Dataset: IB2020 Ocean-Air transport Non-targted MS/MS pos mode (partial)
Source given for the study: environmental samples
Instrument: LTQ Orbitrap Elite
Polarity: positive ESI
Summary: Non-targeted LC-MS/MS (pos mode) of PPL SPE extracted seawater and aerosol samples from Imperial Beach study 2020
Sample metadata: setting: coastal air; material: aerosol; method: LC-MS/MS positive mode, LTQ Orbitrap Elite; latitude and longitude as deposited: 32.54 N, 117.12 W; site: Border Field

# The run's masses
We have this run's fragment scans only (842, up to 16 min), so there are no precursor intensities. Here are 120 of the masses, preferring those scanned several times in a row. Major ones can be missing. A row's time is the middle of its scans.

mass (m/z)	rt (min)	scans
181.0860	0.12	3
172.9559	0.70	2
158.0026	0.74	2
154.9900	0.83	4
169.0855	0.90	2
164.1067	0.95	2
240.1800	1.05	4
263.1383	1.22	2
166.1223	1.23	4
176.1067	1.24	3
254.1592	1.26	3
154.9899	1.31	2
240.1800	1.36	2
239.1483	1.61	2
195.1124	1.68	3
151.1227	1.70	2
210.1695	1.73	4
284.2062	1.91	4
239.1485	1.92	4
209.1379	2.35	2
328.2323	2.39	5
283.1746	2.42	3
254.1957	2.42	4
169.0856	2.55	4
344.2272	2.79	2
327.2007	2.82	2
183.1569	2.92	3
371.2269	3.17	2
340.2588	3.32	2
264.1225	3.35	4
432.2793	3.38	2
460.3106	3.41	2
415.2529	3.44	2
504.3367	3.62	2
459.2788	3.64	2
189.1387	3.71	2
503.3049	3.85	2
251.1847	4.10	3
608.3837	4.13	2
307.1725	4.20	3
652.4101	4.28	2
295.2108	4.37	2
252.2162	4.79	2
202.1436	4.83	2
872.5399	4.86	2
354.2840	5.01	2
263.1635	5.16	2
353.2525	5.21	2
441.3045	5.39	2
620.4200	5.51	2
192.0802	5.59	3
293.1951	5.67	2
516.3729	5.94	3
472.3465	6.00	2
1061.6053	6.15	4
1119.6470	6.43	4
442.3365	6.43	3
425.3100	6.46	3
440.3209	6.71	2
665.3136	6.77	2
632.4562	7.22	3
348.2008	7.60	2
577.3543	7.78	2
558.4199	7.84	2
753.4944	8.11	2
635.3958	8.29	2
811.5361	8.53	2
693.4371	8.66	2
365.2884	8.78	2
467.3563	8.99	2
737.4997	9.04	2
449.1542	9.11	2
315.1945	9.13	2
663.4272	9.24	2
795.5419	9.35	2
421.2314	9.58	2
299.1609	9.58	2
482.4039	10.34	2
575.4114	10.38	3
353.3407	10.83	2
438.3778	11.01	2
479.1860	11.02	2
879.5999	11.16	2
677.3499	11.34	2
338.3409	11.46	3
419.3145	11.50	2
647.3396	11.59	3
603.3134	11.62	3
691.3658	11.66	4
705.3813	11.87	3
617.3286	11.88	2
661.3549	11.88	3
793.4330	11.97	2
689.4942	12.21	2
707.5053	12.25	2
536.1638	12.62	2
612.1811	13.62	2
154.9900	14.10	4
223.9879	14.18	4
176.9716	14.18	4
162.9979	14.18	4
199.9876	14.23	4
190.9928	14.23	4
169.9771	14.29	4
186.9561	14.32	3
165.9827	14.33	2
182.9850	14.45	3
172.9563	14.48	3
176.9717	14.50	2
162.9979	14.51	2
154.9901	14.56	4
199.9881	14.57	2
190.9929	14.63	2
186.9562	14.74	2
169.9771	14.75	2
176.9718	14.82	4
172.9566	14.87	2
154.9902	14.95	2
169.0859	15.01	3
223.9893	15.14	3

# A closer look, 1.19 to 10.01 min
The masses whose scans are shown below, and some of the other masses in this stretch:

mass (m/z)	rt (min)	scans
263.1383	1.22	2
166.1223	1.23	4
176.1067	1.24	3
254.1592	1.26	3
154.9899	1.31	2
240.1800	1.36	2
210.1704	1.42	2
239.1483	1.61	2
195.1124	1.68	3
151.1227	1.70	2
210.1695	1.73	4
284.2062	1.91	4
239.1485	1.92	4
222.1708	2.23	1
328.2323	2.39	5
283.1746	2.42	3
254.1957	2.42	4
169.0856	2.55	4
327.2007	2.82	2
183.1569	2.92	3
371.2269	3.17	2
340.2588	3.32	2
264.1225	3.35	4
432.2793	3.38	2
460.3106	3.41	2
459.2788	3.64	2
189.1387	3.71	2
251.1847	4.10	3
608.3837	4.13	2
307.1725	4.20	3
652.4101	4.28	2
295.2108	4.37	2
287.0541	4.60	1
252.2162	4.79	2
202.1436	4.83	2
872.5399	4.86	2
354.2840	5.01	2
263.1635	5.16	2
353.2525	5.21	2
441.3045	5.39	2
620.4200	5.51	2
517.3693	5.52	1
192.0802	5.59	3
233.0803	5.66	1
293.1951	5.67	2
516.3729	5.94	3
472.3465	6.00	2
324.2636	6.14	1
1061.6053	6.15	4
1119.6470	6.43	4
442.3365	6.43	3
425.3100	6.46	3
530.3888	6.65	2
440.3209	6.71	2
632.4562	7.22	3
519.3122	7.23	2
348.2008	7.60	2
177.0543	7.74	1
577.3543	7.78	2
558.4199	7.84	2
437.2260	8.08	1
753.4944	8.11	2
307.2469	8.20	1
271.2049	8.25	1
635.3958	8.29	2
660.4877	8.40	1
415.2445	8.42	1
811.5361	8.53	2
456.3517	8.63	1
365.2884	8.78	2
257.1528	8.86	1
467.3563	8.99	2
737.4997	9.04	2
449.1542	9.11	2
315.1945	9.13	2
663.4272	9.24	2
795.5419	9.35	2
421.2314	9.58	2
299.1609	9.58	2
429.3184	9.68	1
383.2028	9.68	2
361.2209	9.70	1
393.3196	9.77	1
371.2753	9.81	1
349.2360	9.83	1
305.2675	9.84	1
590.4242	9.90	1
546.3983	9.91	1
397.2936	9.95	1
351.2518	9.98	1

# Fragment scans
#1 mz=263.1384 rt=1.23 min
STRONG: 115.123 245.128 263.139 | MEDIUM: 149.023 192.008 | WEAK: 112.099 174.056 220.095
Tentatively 2-(4-ethylpiperazine-1-carbonyl)benzoic acid, CCN1CCN(C(=O)c2ccccc2C(=O)O)CC1 (C14H18N2O3, [M+H]+). (p = 0.57). Class: Benzene and substituted derivatives.
Candidates for C14H18N2O3 [M+H]+, with the chance of each: 2-(4-ethylpiperazine-1-carbonyl)benzoic acid, CCN1CCN(C(=O)c2ccccc2C(=O)O)CC1, p=57%; none of these, p=43%
Peaks: 263.139 precursor; 245.128 C14H17N2O2+; 149.023 C8H5O3+; 115.123 C6H15N2+

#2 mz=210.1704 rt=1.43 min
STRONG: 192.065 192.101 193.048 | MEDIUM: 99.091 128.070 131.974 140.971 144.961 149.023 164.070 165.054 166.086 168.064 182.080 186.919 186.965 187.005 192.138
By mass alone: 99.091 C5H11N2+.

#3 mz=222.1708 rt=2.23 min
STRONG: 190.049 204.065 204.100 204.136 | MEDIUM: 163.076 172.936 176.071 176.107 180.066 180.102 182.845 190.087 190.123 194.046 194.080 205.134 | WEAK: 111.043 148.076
No annotation.

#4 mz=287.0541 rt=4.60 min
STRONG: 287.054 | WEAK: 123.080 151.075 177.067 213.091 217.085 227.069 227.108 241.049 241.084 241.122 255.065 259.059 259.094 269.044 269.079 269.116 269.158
Neutral losses: H2O to 269.044, CO to 259.059, CH2O2 to 241.049. By mass alone: 151.075 C9H11O2+.

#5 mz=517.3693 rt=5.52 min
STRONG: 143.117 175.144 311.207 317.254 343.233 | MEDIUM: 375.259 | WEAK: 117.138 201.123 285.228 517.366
Likely formula C24H48N6O6 ([M+H]+, ion C24H49N6O6+). (p = 0.95).
Candidates for C24H48N6O6 [M+H]+, with the chance of each: COC(=O)NCCCCCCNC(=O)NCCCCCCNC(=O)NCCCCCCNC(=O)OC (in silico), p=21%; none of these, p=79%
Peaks: 517.366 precursor; 375.259 C17H35N4O5+; 343.233 C16H31N4O4+; 317.254 C15H33N4O3+; 311.207 C15H27N4O3+; 285.228 C14H29N4O2+; 201.123 C9H17N2O3+; 175.144 C8H19N2O2+; 143.117 C7H15N2O+; 117.138 C6H17N2+

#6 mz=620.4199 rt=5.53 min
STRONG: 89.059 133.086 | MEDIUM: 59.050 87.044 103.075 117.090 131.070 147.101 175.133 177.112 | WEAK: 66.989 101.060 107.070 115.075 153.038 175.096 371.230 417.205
Likely formula C28H58O13 ([M+NH4]+, ion C28H62NO13+). (p = 0.94). Class: Organooxygen compounds.
Peaks: 177.112 C8H17O4+; 175.133 C9H19O3+; 175.096 C8H15O4+; 147.101 C7H15O3+; 133.086 C6H13O3+; 131.070 C6H11O3+; 117.090 C6H13O2+; 107.070 C4H11O3+; 103.075 C5H11O2+; 101.060 C5H9O2+; 89.059 C4H9O2+; 87.044 C4H7O2+; 59.050 C3H7O+

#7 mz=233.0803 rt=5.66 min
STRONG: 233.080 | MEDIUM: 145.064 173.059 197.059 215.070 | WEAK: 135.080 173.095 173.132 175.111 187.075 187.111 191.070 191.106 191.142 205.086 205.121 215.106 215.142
The ion is C13H13O4+. (p = 1.00).
Peaks: 233.080 precursor; 215.070 C13H11O3+; 205.086 C12H13O3+; 197.059 C13H9O2+; 191.070 C11H11O3+; 187.075 C12H11O2+; 173.059 C11H9O2+; 145.064 C10H9O+; 135.080 C9H11O+

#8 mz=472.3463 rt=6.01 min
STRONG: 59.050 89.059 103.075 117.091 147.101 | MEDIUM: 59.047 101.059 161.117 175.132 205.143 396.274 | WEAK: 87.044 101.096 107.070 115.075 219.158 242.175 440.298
Likely formula C22H46O9 ([M+NH4]+, ion C22H50NO9+). (p = 0.95). Class: Organooxygen compounds.
Peaks: 242.175 C13H24NO3+; 219.158 C11H23O4+; 205.143 C10H21O4+; 175.132 C9H19O3+; 161.117 C8H17O3+; 147.101 C7H15O3+; 117.091 C6H13O2+; 115.075 C6H11O2+; 107.070 C4H11O3+; 103.075 C5H11O2+; 101.059 C5H9O2+; 89.059 C4H9O2+; 87.044 C4H7O2+; 59.050 C3H7O+

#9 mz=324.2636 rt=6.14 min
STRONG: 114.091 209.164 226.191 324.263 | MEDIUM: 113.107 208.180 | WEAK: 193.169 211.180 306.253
Likely formula C18H33N3O2 ([M+H]+, ion C18H34N3O2+). (p = 0.76).
Candidates for C18H33N3O2 [M+H]+, with the chance of each: CCCCCC(=O)NCCCCCC(=O)NCCCCCC#N (in silico), p=10%; none of these, p=90%
Peaks: 324.263 precursor; 226.191 C12H24N3O+; 209.164 C12H21N2O+; 208.180 C12H22N3+; 114.091 C6H12NO+; 113.107 C6H13N2+

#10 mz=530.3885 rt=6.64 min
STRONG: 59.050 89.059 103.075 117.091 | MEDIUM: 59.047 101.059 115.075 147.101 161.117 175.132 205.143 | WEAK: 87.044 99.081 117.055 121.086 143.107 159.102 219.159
Likely formula C25H52O10 ([M+NH4]+, ion C25H56NO10+). (p = 0.96). Class: Organooxygen compounds.
Candidates for C25H52O10 [M+NH4]+, with the chance of each: CC(CO)OCC(C)OCC(C)OCC(C)OCC(C)OCC(C)OCC(C)OCCOCCO (in silico), p=13%; none of these, p=87%
Peaks: 219.159 C11H23O4+; 205.143 C10H21O4+; 175.132 C9H19O3+; 161.117 C8H17O3+; 147.101 C7H15O3+; 117.091 C6H13O2+; 117.055 C5H9O3+; 115.075 C6H11O2+; 103.075 C5H11O2+; 101.059 C5H9O2+; 89.059 C4H9O2+; 87.044 C4H7O2+; 59.050 C3H7O+

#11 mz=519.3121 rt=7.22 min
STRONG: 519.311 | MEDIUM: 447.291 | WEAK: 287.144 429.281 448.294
Likely formula C24H48O10 ([M+Na]+, ion C24H48NaO10+). (p = 0.97). Class: Carboxylic acids and derivatives.
Candidates for C24H48O10 [M+Na]+, with the chance of each: CCCCCCCOCCOCCOCCOCCOCCOCCOCCOCCC(=O)O, p=39%; CC(O)COC(C)COC(C)COC(C)COC(C)COC(C)COC(C)COCCC(=O)O, p=6%; none of these, p=55%
Peaks: 519.311 precursor; 447.291 C21H44NaO8+

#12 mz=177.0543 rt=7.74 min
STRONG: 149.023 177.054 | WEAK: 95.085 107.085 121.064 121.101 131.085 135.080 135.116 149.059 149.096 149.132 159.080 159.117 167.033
The ion is C10H9O3+. (p = 0.96).
Candidates for C10H10O4 [M+H-H2O]+, with the chance of each: Monoethyl phthalate, CCOC(=O)c1ccccc1C(=O)O, p=19%; none of these, p=81%
Peaks: 177.054 precursor; 149.059 C9H9O2+; 149.023 C8H5O3+

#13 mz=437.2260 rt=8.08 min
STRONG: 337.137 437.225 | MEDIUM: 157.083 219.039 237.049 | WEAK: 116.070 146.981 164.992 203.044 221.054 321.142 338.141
Likely formula C18H39O8P ([M+Na]+, ion C18H39NaO8P+). (p = 0.97). Class: Organic phosphoric acids and derivatives.
Candidates for C18H39O8P [M+Na]+, with the chance of each: bis(2-butoxyethyl) 2-(4-hydroxybutoxy)ethyl phosphate, CCCCOCCOP(=O)(OCCOCCCC)OCCOCCCCO, p=36%; bis(2-butoxyethyl) 2-(3-hydroxybutoxy)ethyl phosphate, CCCCOCCOP(=O)(OCCOCCCC)OCCOCCC(C)O, p=25%; bis(2-butoxyethyl) 2-(2-hydroxybutoxy)ethyl phosphate, CCCCOCCOP(=O)(OCCOCCCC)OCCOCC(O)CC (in silico), p=4%; none of these, p=35%
Peaks: 437.225 precursor; 337.137 C12H27NaO7P+; 321.142 C12H27NaO6P+; 237.049 C6H15NaO6P+; 221.054 C6H15NaO5P+; 219.039 C6H13NaO5P+; 203.044 C6H13NaO4P+; 157.083 C6H14NaO3+; 146.981 C2H5NaO4P+

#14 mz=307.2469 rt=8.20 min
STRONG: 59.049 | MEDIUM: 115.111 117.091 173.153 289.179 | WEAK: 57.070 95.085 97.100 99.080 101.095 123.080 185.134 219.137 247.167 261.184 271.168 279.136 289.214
Likely formula C16H34O5 ([M+H]+, ion C16H35O5+). (p = 0.94). Class: Organooxygen compounds.
Peaks: 173.153 C10H21O2+; 117.091 C6H13O2+; 115.111 C7H15O+; 59.049 C3H7O+; 57.070 C4H9+

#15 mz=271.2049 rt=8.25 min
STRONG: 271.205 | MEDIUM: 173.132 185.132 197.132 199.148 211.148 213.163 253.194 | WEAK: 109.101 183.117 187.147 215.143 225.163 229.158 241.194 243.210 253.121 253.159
The ion is C19H27O+. (p = 1.00).
Peaks: 271.205 precursor; 253.194 C19H25+; 243.210 C18H27+; 241.194 C18H25+; 229.158 C16H21O+; 225.163 C17H21+; 215.143 C15H19O+; 213.163 C16H21+; 211.148 C16H19+; 199.148 C15H19+; 197.132 C15H17+; 187.147 C14H19+; 185.132 C14H17+; 183.117 C14H15+; 173.132 C13H17+; 109.101 C8H13+

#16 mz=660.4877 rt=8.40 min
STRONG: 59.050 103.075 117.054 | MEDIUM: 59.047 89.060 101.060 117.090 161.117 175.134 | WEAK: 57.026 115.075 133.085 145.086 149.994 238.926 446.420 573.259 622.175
Likely formula C32H66O12 ([M+NH4]+, ion C32H70NO12+). (p = 0.92).
Candidates for C32H66O12 [M+NH4]+, with the chance of each: CCOCC(O)COC(C)COC(C)COC(C)COC(C)COC(C)COC(C)COC(C)COC(C)COC(C)CO, p=7%; CC(CO)OCC(C)OCC(C)OCC(C)OCC(C)OCC(C)OCC(C)OCC(C)OCC(C)OCC(C)OCCO (in silico), p=6%; none of these, p=87%
Peaks: 446.420 C26H56NO4+; 161.117 C8H17O3+; 133.085 C6H13O3+; 117.090 C6H13O2+; 117.054 C5H9O3+; 115.075 C6H11O2+; 103.075 C5H11O2+; 101.060 C5H9O2+; 89.060 C4H9O2+; 59.050 C3H7O+

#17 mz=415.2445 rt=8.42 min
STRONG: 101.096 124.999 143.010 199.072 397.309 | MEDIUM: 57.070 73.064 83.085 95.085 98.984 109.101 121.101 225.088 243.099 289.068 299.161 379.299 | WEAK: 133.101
Likely formula C18H39O8P ([M+H]+, ion C18H40O8P+). (p = 0.90). Class: Organic phosphoric acids and derivatives. Another ion of the same compound would help confirm this.
Peaks: 299.161 C12H28O6P+; 243.099 C8H20O6P+; 225.088 C8H18O5P+; 199.072 C6H16O5P+; 143.010 C2H8O5P+; 133.101 C10H13+; 124.999 C2H6O4P+; 121.101 C9H13+; 109.101 C8H13+; 101.096 C6H13O+; 98.984 H4O4P+; 95.085 C7H11+; 83.085 C6H11+; 73.064 C4H9O+; 57.070 C4H9+

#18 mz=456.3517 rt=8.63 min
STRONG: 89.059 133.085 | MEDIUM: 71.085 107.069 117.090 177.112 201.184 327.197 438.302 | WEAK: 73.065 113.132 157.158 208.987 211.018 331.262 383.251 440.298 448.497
Likely formula C22H46O8 ([M+NH4]+, ion C22H50NO8+). (p = 0.95).
Candidates for C22H46O8 [M+NH4]+, with the chance of each: CCCCCCCCOCCOCCOCCOCCOCCOCCOCCO, p=47%; CCCCC(CC)COCCOCCOCCOCCOCCOCCOCCO, p=9%; none of these, p=44%
Peaks: 201.184 C12H25O2+; 177.112 C8H17O4+; 157.158 C10H21O+; 133.085 C6H13O3+; 117.090 C6H13O2+; 113.132 C8H17+; 107.069 C4H11O3+; 89.059 C4H9O2+; 73.065 C4H9O+; 71.085 C5H11+

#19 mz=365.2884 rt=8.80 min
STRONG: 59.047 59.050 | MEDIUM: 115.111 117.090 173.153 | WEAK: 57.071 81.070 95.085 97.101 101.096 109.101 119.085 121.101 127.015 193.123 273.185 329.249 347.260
Likely formula C19H40O6 ([M+H]+, ion C19H41O6+). (p = 0.97).
Candidates for C19H40O6 [M+H]+, with the chance of each: 5,8,11,14-tetramethyl-4,7,10,13,16-pentaoxaicosan-2-ol, CCCCOCC(C)OCC(C)OCC(C)OCC(C)OCC(C)O, p=11%; CCCCOC(C)COC(C)COC(C)COC(C)COC(C)CO, p=10%; CC(C)COC(C)COC(C)COC(C)COC(C)COC(C)CO, p=5%; none of these, p=74%
Peaks: 193.123 C12H17O2+; 173.153 C10H21O2+; 121.101 C9H13+; 117.090 C6H13O2+; 115.111 C7H15O+; 109.101 C8H13+; 101.096 C6H13O+; 95.085 C7H11+; 59.050 C3H7O+; 57.071 C4H9+

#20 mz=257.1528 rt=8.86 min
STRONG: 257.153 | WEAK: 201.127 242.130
Tentative composition C17H21O2+. Another ion of the same compound would help confirm this. (p = 0.81).
Peaks: 257.153 precursor; 242.130 C16H18O2+•; 201.127 C14H17O+

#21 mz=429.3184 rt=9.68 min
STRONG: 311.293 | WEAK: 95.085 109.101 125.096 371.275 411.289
Ranked ion formulas (unconfirmed): C24H45O6+ 0.14.

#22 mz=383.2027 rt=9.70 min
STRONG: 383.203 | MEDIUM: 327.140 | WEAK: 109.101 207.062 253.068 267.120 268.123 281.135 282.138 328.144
[M+Na]+ of C18H32O7, probably Tributyl citrate, CCCCOC(=O)CC(O)(CC(=O)OCCCC)C(=O)OCCCC. (p = 0.86). Class: Carboxylic acids and derivatives.
Candidates for C18H32O7 [M+Na]+, with the chance of each: Tributyl citrate, CCCCOC(=O)CC(O)(CC(=O)OCCCC)C(=O)OCCCC, p=86%; tris(2-methylpropyl) 2-hydroxypropane-1,2,3-tricarboxylate, CC(C)COC(=O)CC(O)(CC(=O)OCC(C)C)C(=O)OCC(C)C, p=6%; none of these, p=8%
Peaks: 383.203 precursor; 327.140 C14H24NaO7+; 281.135 C13H22NaO5+; 267.120 C12H20NaO5+; 253.068 C10H14NaO6+; 207.062 C9H12NaO4+

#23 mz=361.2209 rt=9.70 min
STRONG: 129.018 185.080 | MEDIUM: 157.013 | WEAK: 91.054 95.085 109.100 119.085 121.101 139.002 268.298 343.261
Elutes with scan 22, and the two masses fit one molecule, C18H32O7, as [M+Na]+ there and [M+H]+ here. [M+H]+ of C18H32O7; probably Tributyl citrate, CCCCOC(=O)CC(O)(CC(=O)OCCCC)C(=O)OCCCC or a near isomer. (p = 0.83).
Candidates for C18H32O7 [M+H]+, with the chance of each: Tributyl citrate, CCCCOC(=O)CC(O)(CC(=O)OCCCC)C(=O)OCCCC, p=45%; tris(2-methylpropyl) 2-hydroxypropane-1,2,3-tricarboxylate, CC(C)COC(=O)CC(O)(CC(=O)OCC(C)C)C(=O)OCC(C)C, p=11%; 5-hexoxy-3-hexoxycarbonyl-3-hydroxy-5-oxopentanoic acid, CCCCCCOC(=O)CC(O)(CC(=O)O)C(=O)OCCCCCC, p=7%; CCCCCCOC(=O)CC(O)(CC(=O)OCCCCCC)C(=O)O, p=6%; tributyl 1-hydroxypropane-1,2,3-tricarboxylate, CCCCOC(=O)CC(C(=O)OCCCC)C(O)C(=O)OCCCC, p=5%; none of these, p=26%
Peaks: 185.080 C9H13O4+; 157.013 C6H5O5+; 129.018 C5H5O4+

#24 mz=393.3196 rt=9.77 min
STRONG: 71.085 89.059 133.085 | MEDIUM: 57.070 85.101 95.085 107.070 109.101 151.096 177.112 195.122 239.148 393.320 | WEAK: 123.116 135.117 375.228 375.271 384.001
Likely formula C21H44O6 ([M+H]+, ion C21H45O6+). (p = 0.98). Class: Organooxygen compounds.
Candidates for C21H44O6 [M+H]+, with the chance of each: 2-[2-[2-[2-(2-undecoxyethoxy)ethoxy]ethoxy]ethoxy]ethanol, CCCCCCCCCCCOCCOCCOCCOCCOCCO, p=43%; CCCCCCCC(C)CCOCCOCCOCCOCCOCCO, p=3%; CCCCCCC(C)CCCOCCOCCOCCOCCOCCO, p=3%; none of these, p=51%
Peaks: 393.320 precursor; 239.148 C10H23O6+; 195.122 C8H19O5+; 151.096 C6H15O4+; 135.117 C10H15+; 123.116 C9H15+; 109.101 C8H13+; 107.070 C4H11O3+; 95.085 C7H11+; 85.101 C6H13+; 71.085 C5H11+; 57.070 C4H9+

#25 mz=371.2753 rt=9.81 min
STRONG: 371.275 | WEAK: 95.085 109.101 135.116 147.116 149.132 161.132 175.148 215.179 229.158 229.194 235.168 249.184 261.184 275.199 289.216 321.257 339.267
Likely formula C19H40O5 ([M+Na]+, ion C19H40NaO5+). (p = 0.86). Class: Organooxygen compounds. Another ion of the same compound would help confirm this.
Peaks: 371.275 precursor; 229.194 C17H25+; 215.179 C16H23+; 175.148 C13H19+; 161.132 C12H17+; 149.132 C11H17+; 147.116 C11H15+; 135.116 C10H15+; 109.101 C8H13+; 95.085 C7H11+

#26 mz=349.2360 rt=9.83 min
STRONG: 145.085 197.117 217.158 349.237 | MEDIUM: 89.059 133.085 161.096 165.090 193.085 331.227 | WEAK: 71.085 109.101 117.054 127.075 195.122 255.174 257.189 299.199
Tentatively COC(=O)CC1(C)CCC2(O1)C(C)=CC(=O)C1C(C)(C)CCCC12C (C21H32O4, [M+H]+). (p = 0.59). Class: Prenol lipids.
Candidates for C21H32O4 [M+H]+, with the chance of each: COC(=O)CC1(C)CCC2(O1)C(C)=CC(=O)C1C(C)(C)CCCC12C, p=59%; none of these, p=41%
Peaks: 349.237 precursor; 299.199 C20H27O2+; 257.189 C18H25O+; 217.158 C15H21O+; 197.117 C11H17O3+; 193.085 C11H13O3+; 165.090 C10H13O2+; 161.096 C11H13O+; 145.085 C7H13O3+; 127.075 C7H11O2+; 117.054 C5H9O3+; 109.101 C8H13+; 71.085 C5H11+

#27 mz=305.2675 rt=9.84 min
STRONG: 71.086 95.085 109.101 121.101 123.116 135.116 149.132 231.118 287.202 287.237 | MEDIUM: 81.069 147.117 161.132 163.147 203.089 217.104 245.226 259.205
The ion is C17H37O4+. A better scan would help confirm this.

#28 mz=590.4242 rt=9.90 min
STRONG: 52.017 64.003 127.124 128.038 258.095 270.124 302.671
The ion is C31H60NO9+. A better scan would help confirm this.

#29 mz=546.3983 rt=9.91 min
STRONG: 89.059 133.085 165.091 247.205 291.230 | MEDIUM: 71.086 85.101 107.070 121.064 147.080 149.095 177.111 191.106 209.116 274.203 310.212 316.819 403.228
[M+NH4]+ of C29H52O8; a weak lead is CCCCCCCCCc1ccc(OCCOCCOCCOCCOCCOCCOCCO)cc1 or something close to it. (p = 0.52). Class: Benzene and substituted derivatives.
Candidates for C29H52O8 [M+NH4]+, with the chance of each: CCCCCCCCCc1ccc(OCCOCCOCCOCCOCCOCCOCCO)cc1, p=21%; CCCCCCC(C)(C)c1ccc(OCCOCCOCCOCCOCCOCCOCCO)cc1, p=18%; none of these, p=61%
Peaks: 291.230 C19H31O2+; 247.205 C17H27O+; 209.116 C12H17O3+; 191.106 C12H15O2+; 165.091 C10H13O2+; 149.095 C10H13O+; 147.080 C10H11O+; 121.064 C8H9O+; 107.070 C4H11O3+; 85.101 C6H13+; 71.086 C5H11+

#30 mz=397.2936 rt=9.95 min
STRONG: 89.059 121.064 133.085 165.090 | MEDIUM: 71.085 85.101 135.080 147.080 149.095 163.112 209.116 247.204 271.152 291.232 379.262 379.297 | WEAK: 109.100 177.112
Ranked ion formulas (unconfirmed): C23H41O5+ 0.90. If right, neutral C23H40O5, [M+H]+. Under C23H41O5+: peaks explained: 291.232 C19H31O2+, 271.152 C14H23O5+, 247.204 C17H27O+, 209.116 C12H17O3+, 165.090 C10H13O2+, 163.112 C11H15O+, 149.095 C10H13O+, 147.080 C10H11O+, 135.080 C9H11O+, 121.064 C8H9O+, 109.100 C8H13+, 85.101 C6H13+, 71.085 C5H11+.

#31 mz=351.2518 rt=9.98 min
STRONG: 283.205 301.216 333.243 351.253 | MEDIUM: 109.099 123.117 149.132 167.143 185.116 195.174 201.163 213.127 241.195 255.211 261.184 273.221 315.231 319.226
Likely formula C21H34O4 ([M+H]+, ion C21H35O4+). (p = 0.94). Class: Prenol lipids.
Peaks: 351.253 precursor; 319.226 C20H31O3+; 315.231 C21H31O2+; 301.216 C20H29O2+; 283.205 C20H27O+; 273.221 C19H29O+; 261.184 C17H25O2+; 255.211 C19H27+; 241.195 C18H25+; 201.163 C15H21+; 195.174 C13H23O+; 185.116 C10H17O3+; 167.143 C11H19O+; 149.132 C11H17+; 123.117 C9H15+

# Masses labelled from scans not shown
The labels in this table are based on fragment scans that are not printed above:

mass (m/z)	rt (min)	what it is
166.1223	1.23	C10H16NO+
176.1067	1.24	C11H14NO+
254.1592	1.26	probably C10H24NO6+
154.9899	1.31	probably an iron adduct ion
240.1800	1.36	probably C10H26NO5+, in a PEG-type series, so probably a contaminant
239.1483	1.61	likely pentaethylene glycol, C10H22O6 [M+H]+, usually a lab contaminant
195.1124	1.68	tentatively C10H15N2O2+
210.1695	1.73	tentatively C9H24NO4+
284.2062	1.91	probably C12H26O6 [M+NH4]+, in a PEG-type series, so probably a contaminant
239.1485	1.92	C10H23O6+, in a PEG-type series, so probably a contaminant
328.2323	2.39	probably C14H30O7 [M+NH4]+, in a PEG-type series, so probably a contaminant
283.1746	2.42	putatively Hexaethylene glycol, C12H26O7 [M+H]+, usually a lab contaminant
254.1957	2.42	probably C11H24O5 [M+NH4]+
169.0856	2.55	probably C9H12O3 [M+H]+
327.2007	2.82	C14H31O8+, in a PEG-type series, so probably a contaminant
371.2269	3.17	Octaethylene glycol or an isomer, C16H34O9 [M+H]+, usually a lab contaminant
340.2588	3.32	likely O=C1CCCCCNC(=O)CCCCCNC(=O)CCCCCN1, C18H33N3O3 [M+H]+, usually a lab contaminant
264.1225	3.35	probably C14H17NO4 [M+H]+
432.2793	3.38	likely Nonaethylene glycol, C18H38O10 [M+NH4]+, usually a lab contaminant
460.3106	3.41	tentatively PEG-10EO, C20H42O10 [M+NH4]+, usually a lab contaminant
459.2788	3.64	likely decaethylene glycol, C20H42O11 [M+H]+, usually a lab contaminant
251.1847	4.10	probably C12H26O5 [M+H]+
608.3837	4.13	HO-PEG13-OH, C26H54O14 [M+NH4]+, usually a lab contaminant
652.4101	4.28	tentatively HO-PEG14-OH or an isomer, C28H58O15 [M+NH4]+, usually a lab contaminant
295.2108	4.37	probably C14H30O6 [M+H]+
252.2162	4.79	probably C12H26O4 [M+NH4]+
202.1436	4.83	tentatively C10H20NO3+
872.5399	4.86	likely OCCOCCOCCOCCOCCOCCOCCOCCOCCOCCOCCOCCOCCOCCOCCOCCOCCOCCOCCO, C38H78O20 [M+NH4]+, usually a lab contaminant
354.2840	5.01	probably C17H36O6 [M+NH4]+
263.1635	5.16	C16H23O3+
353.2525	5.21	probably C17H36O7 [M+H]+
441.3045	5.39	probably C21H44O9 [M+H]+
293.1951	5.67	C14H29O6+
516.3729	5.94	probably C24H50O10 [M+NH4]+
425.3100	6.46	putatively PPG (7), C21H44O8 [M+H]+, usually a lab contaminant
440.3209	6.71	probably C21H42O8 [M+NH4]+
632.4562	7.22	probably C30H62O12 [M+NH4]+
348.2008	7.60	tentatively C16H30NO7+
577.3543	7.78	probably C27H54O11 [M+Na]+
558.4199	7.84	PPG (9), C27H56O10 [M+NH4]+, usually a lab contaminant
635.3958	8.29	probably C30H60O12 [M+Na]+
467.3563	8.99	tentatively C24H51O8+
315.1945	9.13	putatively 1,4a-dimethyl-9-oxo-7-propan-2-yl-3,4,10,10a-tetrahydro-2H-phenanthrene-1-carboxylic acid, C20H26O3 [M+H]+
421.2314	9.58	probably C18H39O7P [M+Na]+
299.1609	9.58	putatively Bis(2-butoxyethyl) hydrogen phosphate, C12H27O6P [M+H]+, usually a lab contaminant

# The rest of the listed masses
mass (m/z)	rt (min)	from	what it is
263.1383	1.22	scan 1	tentatively 2-(4-ethylpiperazine-1-carbonyl)benzoic acid, C14H18N2O3 [M+H]+
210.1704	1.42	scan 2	no label
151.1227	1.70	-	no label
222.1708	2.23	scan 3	no label
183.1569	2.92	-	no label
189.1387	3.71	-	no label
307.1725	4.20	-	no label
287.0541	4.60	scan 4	no label
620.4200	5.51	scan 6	probably C28H58O13 [M+NH4]+
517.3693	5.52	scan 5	probably C24H48N6O6 [M+H]+
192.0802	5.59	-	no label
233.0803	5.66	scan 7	C13H13O4+
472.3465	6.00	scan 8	probably C22H46O9 [M+NH4]+
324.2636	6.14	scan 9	probably C18H33N3O2 [M+H]+
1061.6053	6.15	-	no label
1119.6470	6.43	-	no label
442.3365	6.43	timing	probably [M+NH4]+ of the molecule that gives 425.3100 (putatively PPG (7)), usually a lab contaminant
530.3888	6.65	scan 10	probably C25H52O10 [M+NH4]+
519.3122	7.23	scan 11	probably C24H48O10 [M+Na]+
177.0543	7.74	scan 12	C10H9O3+
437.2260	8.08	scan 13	probably C18H39O8P [M+Na]+
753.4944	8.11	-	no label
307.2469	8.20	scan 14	probably C16H34O5 [M+H]+
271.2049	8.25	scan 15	C19H27O+
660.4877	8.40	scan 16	probably C32H66O12 [M+NH4]+
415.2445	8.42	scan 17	probably C18H39O8P [M+H]+
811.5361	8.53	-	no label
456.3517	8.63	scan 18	probably C22H46O8 [M+NH4]+
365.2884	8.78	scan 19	probably C19H40O6 [M+H]+
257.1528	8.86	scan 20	tentatively C17H21O2+
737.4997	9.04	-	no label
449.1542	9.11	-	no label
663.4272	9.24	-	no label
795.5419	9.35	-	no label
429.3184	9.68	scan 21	no label
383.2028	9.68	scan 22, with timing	probably [M+Na]+ of the molecule that gives 361.2209 (likely Tributyl citrate or an isomer), usually a lab contaminant
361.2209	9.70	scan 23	likely Tributyl citrate or an isomer, C18H32O7 [M+H]+, usually a lab contaminant
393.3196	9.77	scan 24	probably C21H44O6 [M+H]+
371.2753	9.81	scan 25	probably C19H40O5 [M+Na]+
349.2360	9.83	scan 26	tentatively COC(=O)CC1(C)CCC2(O1)C(C)=CC(=O)C1C(C)(C)CCCC12C, C21H32O4 [M+H]+
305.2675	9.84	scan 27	probably C17H37O4+
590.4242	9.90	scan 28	probably C31H60NO9+
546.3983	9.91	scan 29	tentatively CCCCCCCCCc1ccc(OCCOCCOCCOCCOCCOCCOCCO)cc1 or an isomer, C29H52O8 [M+NH4]+, usually a lab contaminant
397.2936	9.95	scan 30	no label
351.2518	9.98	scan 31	probably C21H34O4 [M+H]+

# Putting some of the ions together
- At 6.46 min, 2 masses probably come from one molecule, putatively PPG (7) (C21H44O8), usually a lab contaminant: 425.3100 [M+H]+ and 442.3365 [M+NH4]+.
- At 9.70 min, 2 masses probably come from one molecule, likely Tributyl citrate or an isomer (C18H32O7), usually a lab contaminant: 361.2209 [M+H]+ and 383.2028 [M+Na]+.